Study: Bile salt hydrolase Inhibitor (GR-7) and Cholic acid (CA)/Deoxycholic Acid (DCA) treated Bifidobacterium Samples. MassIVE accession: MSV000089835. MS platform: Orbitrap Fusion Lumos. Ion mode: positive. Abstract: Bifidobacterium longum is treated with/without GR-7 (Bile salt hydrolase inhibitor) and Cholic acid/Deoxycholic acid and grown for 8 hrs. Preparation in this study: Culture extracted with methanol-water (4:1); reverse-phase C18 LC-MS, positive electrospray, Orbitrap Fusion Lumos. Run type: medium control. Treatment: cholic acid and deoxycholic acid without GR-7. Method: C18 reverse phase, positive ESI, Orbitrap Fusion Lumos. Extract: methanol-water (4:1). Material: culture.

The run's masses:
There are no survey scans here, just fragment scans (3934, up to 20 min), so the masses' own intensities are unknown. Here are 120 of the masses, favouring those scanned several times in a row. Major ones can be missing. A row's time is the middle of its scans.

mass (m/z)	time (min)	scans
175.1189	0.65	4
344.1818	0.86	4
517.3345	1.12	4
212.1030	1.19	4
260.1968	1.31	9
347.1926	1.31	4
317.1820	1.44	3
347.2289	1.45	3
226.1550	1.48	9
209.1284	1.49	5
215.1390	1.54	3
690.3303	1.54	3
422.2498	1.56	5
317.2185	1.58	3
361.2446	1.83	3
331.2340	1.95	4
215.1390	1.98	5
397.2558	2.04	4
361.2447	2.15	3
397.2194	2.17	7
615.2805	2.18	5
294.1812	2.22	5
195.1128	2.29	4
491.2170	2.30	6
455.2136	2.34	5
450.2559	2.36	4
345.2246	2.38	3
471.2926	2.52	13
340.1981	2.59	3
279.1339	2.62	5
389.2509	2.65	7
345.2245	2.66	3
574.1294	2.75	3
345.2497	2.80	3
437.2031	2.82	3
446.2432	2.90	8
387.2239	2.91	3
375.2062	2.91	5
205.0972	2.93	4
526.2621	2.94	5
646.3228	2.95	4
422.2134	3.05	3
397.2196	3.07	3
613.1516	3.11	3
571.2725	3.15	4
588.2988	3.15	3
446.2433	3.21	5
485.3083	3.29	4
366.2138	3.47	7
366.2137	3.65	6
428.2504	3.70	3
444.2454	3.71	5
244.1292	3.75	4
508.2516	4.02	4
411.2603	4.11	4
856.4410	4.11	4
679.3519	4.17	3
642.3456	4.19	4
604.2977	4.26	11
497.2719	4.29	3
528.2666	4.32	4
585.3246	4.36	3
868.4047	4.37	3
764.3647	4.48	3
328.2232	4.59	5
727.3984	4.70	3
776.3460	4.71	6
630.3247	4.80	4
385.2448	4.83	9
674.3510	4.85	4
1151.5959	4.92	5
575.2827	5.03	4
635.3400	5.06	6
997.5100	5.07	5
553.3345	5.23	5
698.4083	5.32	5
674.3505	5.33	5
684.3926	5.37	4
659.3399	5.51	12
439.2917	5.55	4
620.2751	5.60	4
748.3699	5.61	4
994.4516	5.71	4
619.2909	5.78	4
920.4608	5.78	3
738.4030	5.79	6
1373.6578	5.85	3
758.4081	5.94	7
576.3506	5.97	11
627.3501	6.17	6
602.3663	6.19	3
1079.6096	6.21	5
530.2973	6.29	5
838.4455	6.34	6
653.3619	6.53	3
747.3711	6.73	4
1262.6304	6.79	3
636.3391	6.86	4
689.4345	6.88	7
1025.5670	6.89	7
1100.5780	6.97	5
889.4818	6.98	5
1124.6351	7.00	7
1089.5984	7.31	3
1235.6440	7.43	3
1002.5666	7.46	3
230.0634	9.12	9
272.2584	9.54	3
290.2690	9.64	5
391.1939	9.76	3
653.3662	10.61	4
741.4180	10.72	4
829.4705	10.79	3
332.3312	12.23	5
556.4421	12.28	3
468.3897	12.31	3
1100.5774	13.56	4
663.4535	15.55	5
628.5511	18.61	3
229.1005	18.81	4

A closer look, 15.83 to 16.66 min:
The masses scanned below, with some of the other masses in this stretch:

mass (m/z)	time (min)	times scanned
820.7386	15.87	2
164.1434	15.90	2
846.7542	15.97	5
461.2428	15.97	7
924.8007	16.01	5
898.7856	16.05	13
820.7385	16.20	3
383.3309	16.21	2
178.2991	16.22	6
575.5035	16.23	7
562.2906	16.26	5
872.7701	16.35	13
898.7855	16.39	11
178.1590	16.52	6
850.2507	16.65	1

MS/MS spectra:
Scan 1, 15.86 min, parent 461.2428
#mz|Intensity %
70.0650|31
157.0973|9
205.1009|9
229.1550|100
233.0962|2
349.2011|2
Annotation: Fragment formulas: 229.1550 C11H21N2O3+, 157.0973 C7H13N2O2+, 70.0650 C4H8N+. Ion formula C20H37N4O6S+; adduct and structure open. Estimated probability 1.00.

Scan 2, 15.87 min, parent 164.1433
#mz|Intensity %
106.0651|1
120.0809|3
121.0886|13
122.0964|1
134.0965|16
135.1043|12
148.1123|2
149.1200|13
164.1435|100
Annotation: Ion C11H18N+, likely [M+H]+ of C11H17N; structure open. Estimated probability 0.98. Likely class: Pyridines and derivatives.

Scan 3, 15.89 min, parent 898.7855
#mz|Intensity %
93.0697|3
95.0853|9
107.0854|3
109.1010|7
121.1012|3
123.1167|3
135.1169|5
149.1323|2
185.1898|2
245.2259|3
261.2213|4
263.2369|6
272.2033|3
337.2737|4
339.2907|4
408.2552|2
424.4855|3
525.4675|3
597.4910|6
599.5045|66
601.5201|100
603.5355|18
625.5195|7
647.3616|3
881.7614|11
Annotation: Assigned product ions: 881.7614 C57H101O6+, 603.5355 C39H71O4+, 601.5201 C39H69O4+, 599.5045 C39H67O4+. triacylglycerol; TG 54:5; C57H100O6; [M+NH4]+.

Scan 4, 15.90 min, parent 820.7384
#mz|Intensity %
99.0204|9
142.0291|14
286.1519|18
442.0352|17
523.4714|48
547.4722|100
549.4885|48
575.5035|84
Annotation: triacylglycerol; TG 48:2; C51H94O6; [M+NH4]+.

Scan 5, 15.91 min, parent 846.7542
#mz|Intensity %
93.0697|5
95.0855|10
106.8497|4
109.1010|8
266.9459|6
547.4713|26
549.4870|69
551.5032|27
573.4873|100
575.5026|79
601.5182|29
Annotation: Lipid: TG 50:3 (C53H96O6, [M+NH4]+).

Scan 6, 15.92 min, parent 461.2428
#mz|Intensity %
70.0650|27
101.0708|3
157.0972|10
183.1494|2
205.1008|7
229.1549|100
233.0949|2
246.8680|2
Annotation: Ion formula C20H37N4O6S+; adduct and structure open. Estimated probability 1.00. Likely class: Carboxylic acids and derivatives.

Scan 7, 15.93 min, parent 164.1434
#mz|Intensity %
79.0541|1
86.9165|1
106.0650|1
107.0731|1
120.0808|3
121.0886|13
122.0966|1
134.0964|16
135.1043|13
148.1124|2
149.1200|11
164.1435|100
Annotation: Ion C11H18N+, likely [M+H]+ of C11H17N; structure open. Estimated probability 0.97. Likely class: Pyridines and derivatives.

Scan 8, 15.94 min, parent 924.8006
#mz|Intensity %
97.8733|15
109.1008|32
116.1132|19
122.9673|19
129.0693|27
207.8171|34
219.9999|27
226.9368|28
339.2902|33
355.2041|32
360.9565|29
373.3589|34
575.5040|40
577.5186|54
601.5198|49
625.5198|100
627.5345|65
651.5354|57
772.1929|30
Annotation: triacylglycerol; TG 56:6; C59H102O6; [M+NH4]+.

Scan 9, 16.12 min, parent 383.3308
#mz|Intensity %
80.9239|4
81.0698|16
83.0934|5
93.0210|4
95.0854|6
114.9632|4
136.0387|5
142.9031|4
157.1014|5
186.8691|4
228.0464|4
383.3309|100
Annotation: Ion formula C27H43O+; adduct and structure open. A better scan would help confirm this.

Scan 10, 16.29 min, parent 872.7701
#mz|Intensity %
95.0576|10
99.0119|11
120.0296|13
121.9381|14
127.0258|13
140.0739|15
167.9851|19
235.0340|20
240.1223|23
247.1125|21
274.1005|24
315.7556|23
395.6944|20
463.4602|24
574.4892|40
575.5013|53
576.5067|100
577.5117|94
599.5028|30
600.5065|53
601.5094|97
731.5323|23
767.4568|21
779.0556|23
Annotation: Fragments: 599.5028 C39H67O4+, 575.5013 C37H67O4+, 247.1125 C18H15O+, 240.1223 C12H18NO4+. Ion formula C55H102NO6+; adduct and structure open.

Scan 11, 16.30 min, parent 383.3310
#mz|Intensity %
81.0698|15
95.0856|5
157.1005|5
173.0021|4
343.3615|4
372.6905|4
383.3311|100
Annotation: Ion C27H43O+, likely [M+H]+ of C27H42O; structure open. Estimated probability 0.82. Likely class: Steroids and steroid derivatives.
Structure candidates for C27H42O [M+H]+, most likely first: 3,5-cholestadien-7-one, CC(C)CCCC(C)C1CCC2C3C(=O)C=C4C=CCCC4(C)C3CCC12C, p=0.16; CC(C)CCCC(C)C1CCC2C3=CC(=O)C45CC4CCC5(C)C3CCC21C, p=0.08; CC(C)CCCC(C)C1CCC2C3=CC=C4CC(=O)CCC4(C)C3CCC21C, p=0.07; CC(C)CCCC(C)C1CCC2C3=CC(=O)C4CC=CCC4(C)C3CCC21C, p=0.05; CC(C)CCCC(C)C1CCC2C3C(C=O)=C4C=CCCC4(C)C3CCC12C, p=0.04; none of these, p=0.60

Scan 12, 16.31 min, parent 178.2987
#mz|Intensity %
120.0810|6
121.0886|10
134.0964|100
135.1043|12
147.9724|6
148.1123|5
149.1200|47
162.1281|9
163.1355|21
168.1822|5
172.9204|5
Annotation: No confident formula. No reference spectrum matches.

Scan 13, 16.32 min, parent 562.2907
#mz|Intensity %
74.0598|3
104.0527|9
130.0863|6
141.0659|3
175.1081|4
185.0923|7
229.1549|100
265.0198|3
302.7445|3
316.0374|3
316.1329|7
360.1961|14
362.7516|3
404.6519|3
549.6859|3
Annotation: Ion C24H44N5O8S+, likely [M+H]+ of C24H43N5O8S; structure open. Estimated probability 0.88.

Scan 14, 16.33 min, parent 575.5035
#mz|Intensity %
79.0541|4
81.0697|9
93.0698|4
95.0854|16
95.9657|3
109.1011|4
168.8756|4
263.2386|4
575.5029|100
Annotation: Best ion formula, uncertain: C37H67O4+. A better scan would help confirm this. Estimated probability 0.83.

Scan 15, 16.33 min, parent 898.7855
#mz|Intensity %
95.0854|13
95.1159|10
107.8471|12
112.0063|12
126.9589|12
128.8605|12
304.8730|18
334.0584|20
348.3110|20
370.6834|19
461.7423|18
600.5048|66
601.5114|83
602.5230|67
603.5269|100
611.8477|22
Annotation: Fragment formulas: 348.3110 C19H42NO4+, 95.0854 C7H11+. Ion formula C57H104NO6+; adduct and structure open.

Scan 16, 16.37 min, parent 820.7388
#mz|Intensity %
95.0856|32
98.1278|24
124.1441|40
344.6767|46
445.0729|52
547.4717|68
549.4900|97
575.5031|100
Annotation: Ion formula C51H98NO6+; adduct and structure open.

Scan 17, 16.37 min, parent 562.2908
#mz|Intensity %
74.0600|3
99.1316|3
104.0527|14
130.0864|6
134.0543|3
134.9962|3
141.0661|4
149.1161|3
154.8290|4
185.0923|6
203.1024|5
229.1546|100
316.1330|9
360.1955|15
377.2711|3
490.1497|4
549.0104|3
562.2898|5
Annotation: Ion C24H44N5O8S+, likely [M+H]+ of C24H43N5O8S; structure open. A better scan would help confirm this. Estimated probability 0.85.

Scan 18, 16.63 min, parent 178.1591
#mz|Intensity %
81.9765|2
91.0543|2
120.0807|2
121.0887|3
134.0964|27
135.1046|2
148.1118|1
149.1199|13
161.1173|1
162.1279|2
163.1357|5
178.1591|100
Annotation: Assigned product ions: 162.1279 C11H16N+, 134.0964 C9H12N+. Ion C12H20N+, likely [M+H]+ of C12H19N; structure open. Estimated probability 0.76.

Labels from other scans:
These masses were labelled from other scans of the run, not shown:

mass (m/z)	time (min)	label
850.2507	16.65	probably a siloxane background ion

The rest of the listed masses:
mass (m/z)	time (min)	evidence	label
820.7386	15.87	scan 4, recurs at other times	TG 48:2, C51H94O6 [M+NH4]+ (perhaps background, or a peak's tail)
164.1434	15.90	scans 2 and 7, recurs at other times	probably C11H17N [M+H]+ (perhaps background, or a peak's tail)
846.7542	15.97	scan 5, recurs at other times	TG 50:3, C53H96O6 [M+NH4]+ (perhaps background, or a peak's tail)
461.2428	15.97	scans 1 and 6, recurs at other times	C20H37N4O6S+ (perhaps background, or a peak's tail)
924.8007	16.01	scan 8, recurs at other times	TG 56:6, C59H102O6 [M+NH4]+ (perhaps background, or a peak's tail)
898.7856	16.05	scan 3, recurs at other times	TG 54:5, C57H100O6 [M+NH4]+ (perhaps background, or a peak's tail)
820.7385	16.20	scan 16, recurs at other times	probably C51H98NO6+ (perhaps background, or a peak's tail)
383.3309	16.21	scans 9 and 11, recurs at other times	probably C27H42O [M+H]+ (perhaps background, or a peak's tail)
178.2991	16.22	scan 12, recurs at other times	unlabelled (perhaps background, or a peak's tail)
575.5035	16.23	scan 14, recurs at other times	tentatively C37H67O4+ (perhaps background, or a peak's tail)
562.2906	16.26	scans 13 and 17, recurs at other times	probably C24H43N5O8S [M+H]+ (perhaps background, or a peak's tail)
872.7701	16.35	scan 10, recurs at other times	probably C55H102NO6+ (perhaps background, or a peak's tail)
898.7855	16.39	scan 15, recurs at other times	probably C57H104NO6+ (perhaps background, or a peak's tail)
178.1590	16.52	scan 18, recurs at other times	probably C12H19N [M+H]+ (perhaps background, or a peak's tail)